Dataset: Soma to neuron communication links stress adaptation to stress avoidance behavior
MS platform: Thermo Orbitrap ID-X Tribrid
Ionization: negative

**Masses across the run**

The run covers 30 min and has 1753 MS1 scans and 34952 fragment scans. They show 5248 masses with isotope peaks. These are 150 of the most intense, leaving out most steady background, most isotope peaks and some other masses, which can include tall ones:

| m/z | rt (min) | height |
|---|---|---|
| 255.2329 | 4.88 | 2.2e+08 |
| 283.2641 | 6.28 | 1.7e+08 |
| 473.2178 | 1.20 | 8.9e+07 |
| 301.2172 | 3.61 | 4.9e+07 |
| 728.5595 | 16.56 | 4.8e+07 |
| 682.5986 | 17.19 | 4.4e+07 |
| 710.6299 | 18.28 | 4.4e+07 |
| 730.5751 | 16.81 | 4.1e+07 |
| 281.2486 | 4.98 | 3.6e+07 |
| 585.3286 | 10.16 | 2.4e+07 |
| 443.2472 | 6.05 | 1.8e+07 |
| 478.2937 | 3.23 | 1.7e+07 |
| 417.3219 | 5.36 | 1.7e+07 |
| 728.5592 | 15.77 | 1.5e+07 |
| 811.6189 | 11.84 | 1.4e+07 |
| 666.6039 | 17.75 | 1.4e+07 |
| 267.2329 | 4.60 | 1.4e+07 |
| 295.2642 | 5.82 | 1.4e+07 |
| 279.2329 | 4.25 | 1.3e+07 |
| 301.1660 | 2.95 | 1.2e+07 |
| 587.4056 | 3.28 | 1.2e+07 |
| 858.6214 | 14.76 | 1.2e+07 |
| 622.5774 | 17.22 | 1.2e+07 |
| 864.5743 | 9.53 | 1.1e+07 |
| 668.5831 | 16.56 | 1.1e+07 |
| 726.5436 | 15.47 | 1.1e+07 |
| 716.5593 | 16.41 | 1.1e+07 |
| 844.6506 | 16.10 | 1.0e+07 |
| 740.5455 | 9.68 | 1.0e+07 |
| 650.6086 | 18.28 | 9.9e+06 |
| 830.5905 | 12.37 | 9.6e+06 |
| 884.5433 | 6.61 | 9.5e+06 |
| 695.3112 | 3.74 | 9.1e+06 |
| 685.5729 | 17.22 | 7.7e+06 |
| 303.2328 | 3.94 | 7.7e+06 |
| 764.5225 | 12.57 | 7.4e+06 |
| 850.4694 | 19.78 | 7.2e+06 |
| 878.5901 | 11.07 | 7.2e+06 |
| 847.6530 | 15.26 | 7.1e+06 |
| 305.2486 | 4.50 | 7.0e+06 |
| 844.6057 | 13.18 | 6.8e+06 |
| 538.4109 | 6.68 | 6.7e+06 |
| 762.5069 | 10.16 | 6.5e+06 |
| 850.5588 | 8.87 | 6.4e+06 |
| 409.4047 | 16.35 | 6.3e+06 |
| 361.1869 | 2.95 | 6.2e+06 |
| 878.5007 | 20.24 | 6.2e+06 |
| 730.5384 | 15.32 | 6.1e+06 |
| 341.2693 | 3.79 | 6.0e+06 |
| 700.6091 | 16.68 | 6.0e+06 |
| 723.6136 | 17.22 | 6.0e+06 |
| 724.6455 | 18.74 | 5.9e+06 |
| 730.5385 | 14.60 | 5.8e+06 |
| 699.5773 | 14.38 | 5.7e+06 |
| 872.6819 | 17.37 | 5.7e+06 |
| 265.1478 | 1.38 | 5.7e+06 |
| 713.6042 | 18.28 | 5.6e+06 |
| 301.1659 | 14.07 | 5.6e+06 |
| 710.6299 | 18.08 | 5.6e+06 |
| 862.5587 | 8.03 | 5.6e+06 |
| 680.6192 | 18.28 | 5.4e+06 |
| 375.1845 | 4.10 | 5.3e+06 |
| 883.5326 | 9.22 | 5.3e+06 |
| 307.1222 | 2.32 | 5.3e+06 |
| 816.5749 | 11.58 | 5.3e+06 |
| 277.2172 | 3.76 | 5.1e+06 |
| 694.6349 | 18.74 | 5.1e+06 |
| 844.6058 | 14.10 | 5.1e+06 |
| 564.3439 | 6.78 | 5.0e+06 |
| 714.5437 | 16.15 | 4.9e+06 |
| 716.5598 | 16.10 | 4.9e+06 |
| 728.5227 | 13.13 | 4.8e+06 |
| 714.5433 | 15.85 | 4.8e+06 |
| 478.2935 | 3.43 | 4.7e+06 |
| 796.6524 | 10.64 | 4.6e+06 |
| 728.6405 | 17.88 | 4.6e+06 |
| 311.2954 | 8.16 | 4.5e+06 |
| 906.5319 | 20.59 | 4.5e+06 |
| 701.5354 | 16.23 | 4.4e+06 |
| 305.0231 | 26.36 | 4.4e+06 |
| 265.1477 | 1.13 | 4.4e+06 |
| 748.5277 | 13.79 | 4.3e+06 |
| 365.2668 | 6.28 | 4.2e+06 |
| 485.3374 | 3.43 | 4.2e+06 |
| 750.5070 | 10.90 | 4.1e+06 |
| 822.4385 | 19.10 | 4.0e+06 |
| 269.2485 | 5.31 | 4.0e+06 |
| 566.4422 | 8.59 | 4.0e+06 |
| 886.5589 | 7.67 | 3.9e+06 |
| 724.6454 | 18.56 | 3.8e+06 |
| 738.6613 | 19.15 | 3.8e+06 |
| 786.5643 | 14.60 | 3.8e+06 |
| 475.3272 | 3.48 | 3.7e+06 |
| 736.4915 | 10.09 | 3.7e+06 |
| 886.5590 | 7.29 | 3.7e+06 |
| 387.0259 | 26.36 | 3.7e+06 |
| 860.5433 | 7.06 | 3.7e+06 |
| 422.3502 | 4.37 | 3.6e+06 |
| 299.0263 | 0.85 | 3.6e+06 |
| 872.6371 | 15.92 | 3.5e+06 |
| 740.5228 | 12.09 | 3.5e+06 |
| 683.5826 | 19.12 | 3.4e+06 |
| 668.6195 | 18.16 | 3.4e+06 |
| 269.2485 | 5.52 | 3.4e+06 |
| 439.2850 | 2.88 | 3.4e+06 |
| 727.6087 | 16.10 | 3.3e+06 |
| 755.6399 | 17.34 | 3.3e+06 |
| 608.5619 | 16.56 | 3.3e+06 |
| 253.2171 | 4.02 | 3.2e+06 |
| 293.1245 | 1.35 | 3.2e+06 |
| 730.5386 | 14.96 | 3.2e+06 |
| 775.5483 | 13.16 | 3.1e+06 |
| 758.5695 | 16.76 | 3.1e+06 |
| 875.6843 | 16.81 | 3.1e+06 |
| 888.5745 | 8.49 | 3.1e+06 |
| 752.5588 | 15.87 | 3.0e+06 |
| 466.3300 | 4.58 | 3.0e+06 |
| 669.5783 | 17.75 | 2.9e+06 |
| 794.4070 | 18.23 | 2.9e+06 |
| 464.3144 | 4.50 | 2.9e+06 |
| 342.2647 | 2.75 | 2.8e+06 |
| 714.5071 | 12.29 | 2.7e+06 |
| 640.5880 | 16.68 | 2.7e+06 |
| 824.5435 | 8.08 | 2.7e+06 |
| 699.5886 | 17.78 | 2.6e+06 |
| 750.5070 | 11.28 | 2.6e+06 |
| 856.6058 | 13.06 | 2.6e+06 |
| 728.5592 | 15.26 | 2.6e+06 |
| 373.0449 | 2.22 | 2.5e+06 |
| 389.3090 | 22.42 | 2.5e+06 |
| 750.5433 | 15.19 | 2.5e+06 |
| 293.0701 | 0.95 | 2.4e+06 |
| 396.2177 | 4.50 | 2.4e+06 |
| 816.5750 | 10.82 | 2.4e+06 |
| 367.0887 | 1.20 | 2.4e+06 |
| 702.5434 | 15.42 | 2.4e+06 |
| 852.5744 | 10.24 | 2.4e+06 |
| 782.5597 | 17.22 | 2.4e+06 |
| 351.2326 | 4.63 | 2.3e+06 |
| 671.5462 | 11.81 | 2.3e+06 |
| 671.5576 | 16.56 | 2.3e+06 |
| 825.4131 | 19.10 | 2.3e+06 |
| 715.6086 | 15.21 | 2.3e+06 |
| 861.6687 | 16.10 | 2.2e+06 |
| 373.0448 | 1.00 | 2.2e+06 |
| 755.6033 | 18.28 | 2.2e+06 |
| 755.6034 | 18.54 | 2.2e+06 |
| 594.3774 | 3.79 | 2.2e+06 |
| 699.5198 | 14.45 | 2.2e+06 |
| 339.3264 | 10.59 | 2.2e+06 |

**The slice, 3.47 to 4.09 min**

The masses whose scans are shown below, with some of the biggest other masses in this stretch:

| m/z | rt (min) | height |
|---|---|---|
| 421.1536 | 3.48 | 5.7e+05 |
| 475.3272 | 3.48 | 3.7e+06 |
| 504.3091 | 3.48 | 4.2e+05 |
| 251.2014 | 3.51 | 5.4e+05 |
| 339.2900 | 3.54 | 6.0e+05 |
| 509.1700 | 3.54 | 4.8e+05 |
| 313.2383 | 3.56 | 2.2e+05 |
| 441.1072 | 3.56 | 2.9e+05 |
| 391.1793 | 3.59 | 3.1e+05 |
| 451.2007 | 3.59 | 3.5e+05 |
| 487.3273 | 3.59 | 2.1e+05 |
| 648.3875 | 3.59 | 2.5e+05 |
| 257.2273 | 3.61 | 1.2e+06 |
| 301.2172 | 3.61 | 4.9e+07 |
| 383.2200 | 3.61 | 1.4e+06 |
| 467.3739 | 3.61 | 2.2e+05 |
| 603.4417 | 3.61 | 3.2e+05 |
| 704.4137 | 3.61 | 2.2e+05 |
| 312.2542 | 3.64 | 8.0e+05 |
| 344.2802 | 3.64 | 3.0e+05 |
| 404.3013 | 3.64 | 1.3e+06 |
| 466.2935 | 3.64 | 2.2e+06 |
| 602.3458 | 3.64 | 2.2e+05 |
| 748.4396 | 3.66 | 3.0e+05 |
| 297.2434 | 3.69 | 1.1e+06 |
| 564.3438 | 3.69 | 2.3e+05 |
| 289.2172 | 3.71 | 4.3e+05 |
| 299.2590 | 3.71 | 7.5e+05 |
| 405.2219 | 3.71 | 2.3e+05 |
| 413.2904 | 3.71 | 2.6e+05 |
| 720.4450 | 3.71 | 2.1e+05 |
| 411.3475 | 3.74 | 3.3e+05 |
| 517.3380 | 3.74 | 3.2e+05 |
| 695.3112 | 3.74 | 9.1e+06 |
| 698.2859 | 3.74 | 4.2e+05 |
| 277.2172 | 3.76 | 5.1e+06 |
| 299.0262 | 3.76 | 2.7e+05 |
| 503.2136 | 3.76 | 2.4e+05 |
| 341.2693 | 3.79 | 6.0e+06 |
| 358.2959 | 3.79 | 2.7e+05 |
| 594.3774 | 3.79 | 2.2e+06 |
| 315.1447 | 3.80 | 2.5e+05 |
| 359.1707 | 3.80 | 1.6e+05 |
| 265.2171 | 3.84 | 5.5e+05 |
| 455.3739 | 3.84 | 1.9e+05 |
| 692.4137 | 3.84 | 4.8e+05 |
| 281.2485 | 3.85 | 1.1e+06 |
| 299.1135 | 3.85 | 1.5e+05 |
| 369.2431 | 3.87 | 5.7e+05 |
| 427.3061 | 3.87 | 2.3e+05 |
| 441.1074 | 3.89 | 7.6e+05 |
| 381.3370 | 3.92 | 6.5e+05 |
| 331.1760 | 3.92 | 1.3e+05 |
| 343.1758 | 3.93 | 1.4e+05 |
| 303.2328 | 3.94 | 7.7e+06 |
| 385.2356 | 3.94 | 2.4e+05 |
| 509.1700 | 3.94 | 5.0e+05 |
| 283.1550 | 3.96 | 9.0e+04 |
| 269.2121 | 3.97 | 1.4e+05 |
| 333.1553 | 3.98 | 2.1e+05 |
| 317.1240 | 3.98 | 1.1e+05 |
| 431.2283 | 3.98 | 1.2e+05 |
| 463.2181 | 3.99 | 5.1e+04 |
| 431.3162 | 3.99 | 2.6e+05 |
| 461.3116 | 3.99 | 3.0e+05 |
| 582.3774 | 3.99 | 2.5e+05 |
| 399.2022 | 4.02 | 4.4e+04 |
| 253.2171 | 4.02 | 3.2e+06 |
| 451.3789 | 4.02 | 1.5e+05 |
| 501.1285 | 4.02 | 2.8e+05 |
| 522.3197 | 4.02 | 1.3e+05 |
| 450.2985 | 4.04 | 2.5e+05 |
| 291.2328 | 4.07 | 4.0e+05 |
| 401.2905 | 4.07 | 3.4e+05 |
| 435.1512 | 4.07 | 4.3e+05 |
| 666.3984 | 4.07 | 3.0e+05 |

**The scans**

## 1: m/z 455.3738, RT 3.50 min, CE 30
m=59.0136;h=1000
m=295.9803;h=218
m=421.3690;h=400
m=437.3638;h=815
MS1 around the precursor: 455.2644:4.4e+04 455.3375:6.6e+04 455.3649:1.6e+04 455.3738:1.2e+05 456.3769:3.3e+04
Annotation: C27H51O5-; most likely C27H52O5 as [M-H]-. No structure assigned. (p = 0.89) The spectrum may be mixed.
Peak formulas, by exact mass: 59.0136 C2H3O2-; 437.3638 C27H49O4-

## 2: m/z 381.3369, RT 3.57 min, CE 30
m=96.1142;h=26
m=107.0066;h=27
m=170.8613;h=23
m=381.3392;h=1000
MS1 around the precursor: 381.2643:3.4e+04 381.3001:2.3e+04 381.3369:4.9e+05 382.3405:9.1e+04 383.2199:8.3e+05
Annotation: Ion formula probably C24H45O3-. A better scan would help confirm this.

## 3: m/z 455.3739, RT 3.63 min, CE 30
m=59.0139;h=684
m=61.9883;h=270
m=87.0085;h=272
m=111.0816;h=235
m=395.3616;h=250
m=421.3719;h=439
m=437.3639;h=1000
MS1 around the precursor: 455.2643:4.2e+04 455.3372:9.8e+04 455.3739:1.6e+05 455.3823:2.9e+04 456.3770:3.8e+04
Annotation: The ion is C27H51O5-. (p = 0.91).
Peak formulas, by exact mass: 59.0139 C2H3O2-; 87.0085 C3H3O3-; 111.0816 C7H11O-; 437.3639 C27H49O4-

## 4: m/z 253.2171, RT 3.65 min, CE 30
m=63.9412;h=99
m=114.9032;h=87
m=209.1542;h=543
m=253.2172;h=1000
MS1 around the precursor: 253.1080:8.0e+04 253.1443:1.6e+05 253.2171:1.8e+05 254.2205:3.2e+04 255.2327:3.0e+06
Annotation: C16H29O2-; most likely C16H30O2 as [M-H]-. No structure assigned. (p = 0.76) The spectrum may be mixed.
Peak formulas, by exact mass: 209.1542 C13H21O2-; 253.2172 C16H29O2- (precursor)

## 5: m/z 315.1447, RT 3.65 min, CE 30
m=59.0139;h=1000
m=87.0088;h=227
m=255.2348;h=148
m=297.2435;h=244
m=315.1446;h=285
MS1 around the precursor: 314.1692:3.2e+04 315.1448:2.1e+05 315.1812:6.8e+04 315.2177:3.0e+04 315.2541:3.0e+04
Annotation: Ion formula probably C15H23O7-. A better scan would help confirm this. (p = 0.80).
Peak formulas, by exact mass: 59.0139 C2H3O2-; 87.0088 C3H3O3-; 315.1446 C15H23O7- (precursor)

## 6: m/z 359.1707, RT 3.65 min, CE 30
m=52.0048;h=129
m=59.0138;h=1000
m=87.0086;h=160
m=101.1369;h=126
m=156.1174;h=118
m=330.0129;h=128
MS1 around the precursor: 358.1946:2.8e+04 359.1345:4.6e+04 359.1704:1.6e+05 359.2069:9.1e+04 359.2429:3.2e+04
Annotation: Ion formula probably C17H27O8-. (p = 0.74) The spectrum may be mixed.
Peak formulas, by exact mass: 59.0138 C2H3O2-; 87.0086 C3H3O3-

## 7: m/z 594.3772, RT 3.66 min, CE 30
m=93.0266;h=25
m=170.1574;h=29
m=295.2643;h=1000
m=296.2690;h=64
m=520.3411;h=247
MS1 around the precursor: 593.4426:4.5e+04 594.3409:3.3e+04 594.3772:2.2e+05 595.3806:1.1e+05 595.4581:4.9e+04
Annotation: A weak lead: LPC 19:1, C27H54NO7P, [M+CH3COO]-. (p = 0.58).
Peak formulas, by exact mass: 295.2643 C19H35O2-; 520.3411 C26H51NO7P-

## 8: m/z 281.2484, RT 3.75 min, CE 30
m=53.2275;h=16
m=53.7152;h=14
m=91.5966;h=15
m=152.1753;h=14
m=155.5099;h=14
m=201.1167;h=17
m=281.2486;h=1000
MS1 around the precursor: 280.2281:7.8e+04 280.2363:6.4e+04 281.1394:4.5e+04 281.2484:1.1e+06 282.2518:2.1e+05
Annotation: The ion is C18H33O2-. A better scan would help confirm this.

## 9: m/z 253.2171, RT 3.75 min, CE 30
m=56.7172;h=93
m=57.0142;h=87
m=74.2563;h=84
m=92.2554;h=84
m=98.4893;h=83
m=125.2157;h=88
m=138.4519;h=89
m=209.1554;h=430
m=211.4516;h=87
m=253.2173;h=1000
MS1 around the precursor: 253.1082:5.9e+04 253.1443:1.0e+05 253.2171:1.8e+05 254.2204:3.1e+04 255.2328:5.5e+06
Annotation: The ion is C16H29O2-. A better scan would help confirm this. The spectrum may be mixed.

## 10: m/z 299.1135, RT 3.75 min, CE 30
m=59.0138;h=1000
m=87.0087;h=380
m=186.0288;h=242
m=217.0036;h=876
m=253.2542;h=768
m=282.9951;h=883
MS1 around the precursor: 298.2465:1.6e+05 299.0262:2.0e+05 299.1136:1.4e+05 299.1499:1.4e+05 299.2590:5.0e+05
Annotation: The ion is C14H19O7-. A better scan would help confirm this. The spectrum may be mixed.

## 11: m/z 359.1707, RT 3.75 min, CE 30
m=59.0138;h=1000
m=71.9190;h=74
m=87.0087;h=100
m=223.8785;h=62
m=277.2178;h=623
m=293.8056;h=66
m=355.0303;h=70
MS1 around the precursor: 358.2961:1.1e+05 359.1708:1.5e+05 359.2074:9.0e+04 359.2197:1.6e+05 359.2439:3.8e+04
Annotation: The ion is C17H27O8-. A better scan would help confirm this. (p = 0.92) The spectrum may be mixed.
Peak formulas, by exact mass: 59.0138 C2H3O2-; 87.0087 C3H3O3-

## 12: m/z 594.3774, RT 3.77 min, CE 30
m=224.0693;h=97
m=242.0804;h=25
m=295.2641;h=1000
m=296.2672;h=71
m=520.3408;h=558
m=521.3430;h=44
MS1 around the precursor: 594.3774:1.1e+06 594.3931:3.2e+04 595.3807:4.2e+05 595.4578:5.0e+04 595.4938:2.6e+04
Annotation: A weak lead: LPC 19:1, C27H54NO7P, [M+CH3COO]-. (p = 0.59).
Peak formulas, by exact mass: 224.0693 C7H15NO5P-; 295.2641 C19H35O2-; 520.3408 C26H51NO7P-

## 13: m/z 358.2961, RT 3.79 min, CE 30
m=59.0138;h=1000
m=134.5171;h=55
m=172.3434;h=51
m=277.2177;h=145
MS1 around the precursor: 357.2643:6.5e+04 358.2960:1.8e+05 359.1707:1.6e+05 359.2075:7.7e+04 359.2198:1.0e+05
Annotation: The ion is C20H40NO4-. (p = 0.96).
Peak formulas, by exact mass: 59.0138 C2H3O2-; 277.2177 C18H29O2-

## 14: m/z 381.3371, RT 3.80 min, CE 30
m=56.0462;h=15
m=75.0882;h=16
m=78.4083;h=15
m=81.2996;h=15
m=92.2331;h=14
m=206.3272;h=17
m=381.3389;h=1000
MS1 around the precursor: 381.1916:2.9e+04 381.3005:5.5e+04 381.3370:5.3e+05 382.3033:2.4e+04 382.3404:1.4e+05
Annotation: The ion is C24H45O3-. A better scan would help confirm this.

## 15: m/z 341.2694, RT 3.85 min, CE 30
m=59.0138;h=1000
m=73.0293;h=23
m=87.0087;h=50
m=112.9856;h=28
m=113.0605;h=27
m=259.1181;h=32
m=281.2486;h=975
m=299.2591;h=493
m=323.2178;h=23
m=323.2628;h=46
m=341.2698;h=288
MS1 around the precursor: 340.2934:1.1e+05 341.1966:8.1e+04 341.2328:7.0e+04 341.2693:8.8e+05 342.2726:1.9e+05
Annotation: The ion is C20H37O4-. (p = 1.00). Likely class: Fatty Acyls.
Peak formulas, by exact mass: 59.0138 C2H3O2-; 87.0087 C3H3O3-; 281.2486 C18H33O2-; 299.2591 C18H35O3-; 341.2698 C20H37O4- (precursor)

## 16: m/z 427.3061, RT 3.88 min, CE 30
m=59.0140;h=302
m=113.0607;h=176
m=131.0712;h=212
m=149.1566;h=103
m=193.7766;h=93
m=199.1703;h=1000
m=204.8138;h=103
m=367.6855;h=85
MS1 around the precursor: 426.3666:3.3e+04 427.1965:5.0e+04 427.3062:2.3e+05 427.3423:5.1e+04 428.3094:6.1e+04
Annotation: Ion formula probably C24H43O6-. (p = 0.56).
Peak formulas, by exact mass: 59.0140 C2H3O2-; 113.0607 C6H9O2-; 131.0712 C6H11O3-; 199.1703 C12H23O2-

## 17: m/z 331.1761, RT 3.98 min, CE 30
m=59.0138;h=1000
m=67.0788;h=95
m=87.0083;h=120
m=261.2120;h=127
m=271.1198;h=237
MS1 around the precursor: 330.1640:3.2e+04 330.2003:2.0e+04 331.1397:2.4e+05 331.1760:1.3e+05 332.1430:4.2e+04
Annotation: The ion is C16H27O7-. (p = 0.98).
Peak formulas, by exact mass: 59.0138 C2H3O2-; 87.0083 C3H3O3-

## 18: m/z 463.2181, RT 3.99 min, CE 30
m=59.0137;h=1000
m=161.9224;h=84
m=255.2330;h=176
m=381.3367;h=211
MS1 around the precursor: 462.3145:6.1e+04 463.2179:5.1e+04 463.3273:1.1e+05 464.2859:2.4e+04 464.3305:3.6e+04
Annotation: The ion is C21H35O11-. This ion alone may not settle the call. (p = 0.93).
Peak formulas, by exact mass: 59.0137 C2H3O2-; 255.2330 C16H31O2-

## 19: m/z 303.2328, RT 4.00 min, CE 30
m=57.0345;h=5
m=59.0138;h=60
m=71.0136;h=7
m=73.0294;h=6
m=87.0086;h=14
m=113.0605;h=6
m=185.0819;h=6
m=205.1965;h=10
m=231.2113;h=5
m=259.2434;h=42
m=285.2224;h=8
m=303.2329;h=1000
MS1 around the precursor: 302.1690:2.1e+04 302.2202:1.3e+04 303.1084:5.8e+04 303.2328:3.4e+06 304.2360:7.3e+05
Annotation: C20H32O2, [M-H]-: FA 20:4 or an isomer (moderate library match).
Peak formulas, by exact mass: 59.0138 C2H3O2-; 71.0136 C3H3O2-; 205.1965 C15H25-; 231.2113 C17H27-; 259.2434 C19H31-; 285.2224 C20H29O-; 303.2329 C20H31O2- (precursor)

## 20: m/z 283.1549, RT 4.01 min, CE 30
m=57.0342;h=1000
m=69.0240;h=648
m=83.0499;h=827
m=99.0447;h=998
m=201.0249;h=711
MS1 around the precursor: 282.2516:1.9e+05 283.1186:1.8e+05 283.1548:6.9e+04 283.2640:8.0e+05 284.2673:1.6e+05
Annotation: The ion is C15H23O5-. (p = 0.99).
Peak formulas, by exact mass: 57.0342 C3H5O-; 83.0499 C5H7O-; 99.0447 C5H7O2-

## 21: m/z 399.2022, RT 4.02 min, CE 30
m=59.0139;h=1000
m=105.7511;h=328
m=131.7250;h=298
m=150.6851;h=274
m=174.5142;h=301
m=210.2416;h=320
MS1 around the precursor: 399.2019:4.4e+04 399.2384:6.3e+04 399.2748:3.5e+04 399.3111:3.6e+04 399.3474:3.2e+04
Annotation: Ion formula probably C20H31O8-. This ion alone may not settle the call. Much of the strong signal is not assigned to this ion. The spectrum may be mixed.

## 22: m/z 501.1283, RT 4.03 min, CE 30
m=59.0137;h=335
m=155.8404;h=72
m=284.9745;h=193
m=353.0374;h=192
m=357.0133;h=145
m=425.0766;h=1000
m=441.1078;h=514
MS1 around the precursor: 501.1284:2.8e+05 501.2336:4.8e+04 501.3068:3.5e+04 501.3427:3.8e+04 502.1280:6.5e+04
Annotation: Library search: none. No confident formula. Mass differences fit C2H4O2 to 441.1078.

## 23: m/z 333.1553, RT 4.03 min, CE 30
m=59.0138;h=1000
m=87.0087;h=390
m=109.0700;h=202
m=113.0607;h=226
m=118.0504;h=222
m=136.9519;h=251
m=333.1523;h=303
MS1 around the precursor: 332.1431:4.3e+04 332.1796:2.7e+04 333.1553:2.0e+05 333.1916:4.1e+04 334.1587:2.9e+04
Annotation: The ion is C15H25O8-. A better scan would help confirm this. (p = 0.96).
Peak formulas, by exact mass: 59.0138 C2H3O2-; 87.0087 C3H3O3-; 113.0607 C6H9O2-; 333.1523 C15H25O8- (precursor)

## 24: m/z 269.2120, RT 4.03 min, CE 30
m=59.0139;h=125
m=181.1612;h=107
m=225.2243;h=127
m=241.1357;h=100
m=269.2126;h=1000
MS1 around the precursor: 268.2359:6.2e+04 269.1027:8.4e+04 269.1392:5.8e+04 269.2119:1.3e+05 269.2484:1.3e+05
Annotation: Ion formula probably C16H29O3-. The spectrum may be mixed.

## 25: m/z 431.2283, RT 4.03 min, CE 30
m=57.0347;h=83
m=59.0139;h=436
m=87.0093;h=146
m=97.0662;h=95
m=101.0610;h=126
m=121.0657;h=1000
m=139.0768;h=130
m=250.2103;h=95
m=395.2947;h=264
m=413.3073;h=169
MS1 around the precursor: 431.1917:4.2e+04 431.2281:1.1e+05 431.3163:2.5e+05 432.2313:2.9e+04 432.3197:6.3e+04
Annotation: The ion is C21H35O9-. A better scan would help confirm this. (p = 0.95) The spectrum may be mixed.
Peak formulas, by exact mass: 57.0347 C3H5O-; 59.0139 C2H3O2-; 87.0093 C3H3O3-; 97.0662 C6H9O-; 101.0610 C5H9O2-; 121.0657 C8H9O-; 139.0768 C8H11O2-

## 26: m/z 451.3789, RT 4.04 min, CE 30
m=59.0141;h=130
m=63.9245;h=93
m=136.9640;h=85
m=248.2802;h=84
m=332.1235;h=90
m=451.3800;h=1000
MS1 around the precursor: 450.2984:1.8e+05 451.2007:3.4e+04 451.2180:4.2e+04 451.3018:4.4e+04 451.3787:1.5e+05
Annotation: The ion is C28H51O4-. A better scan would help confirm this.

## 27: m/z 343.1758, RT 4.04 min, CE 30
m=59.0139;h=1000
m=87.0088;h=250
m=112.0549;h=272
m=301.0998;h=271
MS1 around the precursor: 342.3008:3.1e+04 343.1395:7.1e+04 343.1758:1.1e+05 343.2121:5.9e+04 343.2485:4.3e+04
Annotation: The ion is C17H27O7-. (p = 0.95).
Peak formulas, by exact mass: 59.0139 C2H3O2-; 87.0088 C3H3O3-

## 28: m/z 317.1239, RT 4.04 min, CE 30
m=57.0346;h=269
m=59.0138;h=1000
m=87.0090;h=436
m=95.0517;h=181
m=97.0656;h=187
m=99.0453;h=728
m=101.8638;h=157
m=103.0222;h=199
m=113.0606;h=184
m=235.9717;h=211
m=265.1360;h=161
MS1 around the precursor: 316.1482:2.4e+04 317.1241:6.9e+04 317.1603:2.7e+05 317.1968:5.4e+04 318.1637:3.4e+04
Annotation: Ion formula probably C14H21O8-. (p = 0.57) The spectrum may be mixed.
Peak formulas, by exact mass: 57.0346 C3H5O-; 59.0138 C2H3O2-; 87.0090 C3H3O3-; 97.0656 C6H9O-; 99.0453 C5H7O2-; 113.0606 C6H9O2-

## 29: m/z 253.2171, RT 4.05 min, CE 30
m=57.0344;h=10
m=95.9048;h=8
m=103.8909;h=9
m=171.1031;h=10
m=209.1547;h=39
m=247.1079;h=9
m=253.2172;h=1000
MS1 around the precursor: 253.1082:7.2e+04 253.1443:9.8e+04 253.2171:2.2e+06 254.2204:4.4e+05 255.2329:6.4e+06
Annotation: C16H29O2-; most likely C16H30O2 as [M-H]-. No structure assigned. A better scan would help confirm this. (p = 0.72).
Peak formulas, by exact mass: 57.0344 C3H5O-; 209.1547 C13H21O2-; 253.2172 C16H29O2- (precursor)

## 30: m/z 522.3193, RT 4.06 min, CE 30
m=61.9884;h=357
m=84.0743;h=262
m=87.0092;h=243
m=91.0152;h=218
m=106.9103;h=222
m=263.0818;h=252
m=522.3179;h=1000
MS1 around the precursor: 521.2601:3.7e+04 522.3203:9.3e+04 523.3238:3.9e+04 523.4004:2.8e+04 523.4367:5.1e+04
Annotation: Ion formula probably C25H49NO8P-. A better scan would help confirm this.

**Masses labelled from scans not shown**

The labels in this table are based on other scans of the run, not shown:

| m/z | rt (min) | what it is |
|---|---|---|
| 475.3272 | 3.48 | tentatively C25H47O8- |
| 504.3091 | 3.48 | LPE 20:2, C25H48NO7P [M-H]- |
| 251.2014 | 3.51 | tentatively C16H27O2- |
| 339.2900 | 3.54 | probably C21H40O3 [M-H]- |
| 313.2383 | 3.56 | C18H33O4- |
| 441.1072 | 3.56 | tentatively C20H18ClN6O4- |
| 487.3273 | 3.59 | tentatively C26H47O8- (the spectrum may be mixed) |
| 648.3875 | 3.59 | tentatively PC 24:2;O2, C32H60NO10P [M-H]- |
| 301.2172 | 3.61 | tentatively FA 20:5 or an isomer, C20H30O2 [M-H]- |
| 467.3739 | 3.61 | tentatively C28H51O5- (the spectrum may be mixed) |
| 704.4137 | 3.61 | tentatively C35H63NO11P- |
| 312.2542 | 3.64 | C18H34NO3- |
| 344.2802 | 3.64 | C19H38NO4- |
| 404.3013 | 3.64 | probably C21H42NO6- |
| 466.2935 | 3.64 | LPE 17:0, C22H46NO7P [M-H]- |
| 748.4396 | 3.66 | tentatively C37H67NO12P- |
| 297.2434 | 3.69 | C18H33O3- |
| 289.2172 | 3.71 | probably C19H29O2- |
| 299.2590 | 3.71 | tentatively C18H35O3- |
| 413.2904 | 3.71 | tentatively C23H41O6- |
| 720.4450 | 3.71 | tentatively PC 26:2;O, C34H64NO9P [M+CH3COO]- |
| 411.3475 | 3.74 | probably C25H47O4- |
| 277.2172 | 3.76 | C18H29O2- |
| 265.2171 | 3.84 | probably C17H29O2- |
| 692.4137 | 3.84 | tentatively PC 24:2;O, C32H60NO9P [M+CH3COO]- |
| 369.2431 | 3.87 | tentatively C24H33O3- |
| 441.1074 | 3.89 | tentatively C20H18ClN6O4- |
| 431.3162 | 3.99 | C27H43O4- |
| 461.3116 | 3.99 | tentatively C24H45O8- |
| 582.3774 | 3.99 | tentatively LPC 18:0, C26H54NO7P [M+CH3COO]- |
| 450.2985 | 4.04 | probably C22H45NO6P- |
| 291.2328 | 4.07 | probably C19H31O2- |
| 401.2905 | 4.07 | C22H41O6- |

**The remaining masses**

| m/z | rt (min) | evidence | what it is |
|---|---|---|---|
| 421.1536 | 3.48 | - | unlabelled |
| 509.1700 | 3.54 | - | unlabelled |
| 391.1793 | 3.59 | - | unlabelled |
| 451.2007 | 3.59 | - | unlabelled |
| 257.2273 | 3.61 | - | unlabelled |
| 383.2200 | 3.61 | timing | probably [M-H+CH3COONa]- of the molecule that gives 301.2172 (tentatively FA 20:5 or an isomer) |
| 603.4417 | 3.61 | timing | probably [2M-H]- of the molecule that gives 301.2172 (tentatively FA 20:5 or an isomer) |
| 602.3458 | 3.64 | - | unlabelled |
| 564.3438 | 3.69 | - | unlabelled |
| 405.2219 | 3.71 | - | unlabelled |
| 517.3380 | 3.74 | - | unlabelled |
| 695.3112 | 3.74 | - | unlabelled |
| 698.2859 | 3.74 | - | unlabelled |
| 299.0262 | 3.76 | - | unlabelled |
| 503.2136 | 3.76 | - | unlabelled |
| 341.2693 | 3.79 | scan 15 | C20H37O4- |
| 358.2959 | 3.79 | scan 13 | C20H40NO4- |
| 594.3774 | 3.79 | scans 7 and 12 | tentatively LPC 19:1, C27H54NO7P [M+CH3COO]- |
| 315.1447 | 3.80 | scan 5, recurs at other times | tentatively C15H23O7- (perhaps background, or a peak's tail) |
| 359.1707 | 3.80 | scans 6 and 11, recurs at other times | tentatively C17H27O8- (the spectrum may be mixed) (perhaps background, or a peak's tail) |
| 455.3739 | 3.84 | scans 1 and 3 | probably C27H52O5 [M-H]- (the spectrum may be mixed) |
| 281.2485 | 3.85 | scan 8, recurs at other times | probably C18H33O2- (perhaps background, or a peak's tail) |
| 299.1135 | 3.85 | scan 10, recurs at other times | probably C14H19O7- (the spectrum may be mixed) (perhaps background, or a peak's tail) |
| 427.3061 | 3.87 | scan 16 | tentatively C24H43O6- |
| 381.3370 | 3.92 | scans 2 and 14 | tentatively C24H45O3- |
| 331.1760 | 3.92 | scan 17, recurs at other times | C16H27O7- (perhaps background, or a peak's tail) |
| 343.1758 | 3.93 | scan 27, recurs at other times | C17H27O7- (perhaps background, or a peak's tail) |
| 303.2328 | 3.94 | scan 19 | tentatively FA 20:4 or an isomer, C20H32O2 [M-H]- |
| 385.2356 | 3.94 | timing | probably [M-H+CH3COONa]- of the molecule that gives 303.2328 (tentatively FA 20:4 or an isomer) |
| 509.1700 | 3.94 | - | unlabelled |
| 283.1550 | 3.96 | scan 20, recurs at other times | C15H23O5- (perhaps background, or a peak's tail) |
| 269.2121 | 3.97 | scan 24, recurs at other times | tentatively C16H29O3- (the spectrum may be mixed) (perhaps background, or a peak's tail) |
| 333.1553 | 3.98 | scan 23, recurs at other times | probably C15H25O8- (perhaps background, or a peak's tail) |
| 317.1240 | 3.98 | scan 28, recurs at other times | tentatively C14H21O8- (the spectrum may be mixed) (perhaps background, or a peak's tail) |
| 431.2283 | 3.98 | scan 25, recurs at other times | probably C21H35O9- (the spectrum may be mixed) (perhaps background, or a peak's tail) |
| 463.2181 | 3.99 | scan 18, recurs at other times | probably C21H35O11- (perhaps background, or a peak's tail) |
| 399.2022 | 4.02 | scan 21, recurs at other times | tentatively C20H31O8- (the spectrum may be mixed) (perhaps background, or a peak's tail) |
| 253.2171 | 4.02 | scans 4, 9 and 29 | probably C16H30O2 [M-H]- (the spectrum may be mixed) |
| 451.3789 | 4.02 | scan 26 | probably C28H51O4- |
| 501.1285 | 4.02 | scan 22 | unlabelled |
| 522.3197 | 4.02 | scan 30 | tentatively C25H49NO8P- |
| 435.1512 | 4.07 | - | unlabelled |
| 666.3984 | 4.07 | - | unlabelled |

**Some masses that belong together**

- At 3.61 min, 3 masses probably come from one molecule, tentatively FA 20:5 or an isomer (C20H30O2): 301.2172 [M-H]-, 383.2200 [M-H+CH3COONa]- and 603.4417 [2M-H]-.
- At 3.94 min, 2 masses probably come from one molecule, tentatively FA 20:4 or an isomer (C20H32O2): 303.2328 [M-H]- and 385.2356 [M-H+CH3COONa]-.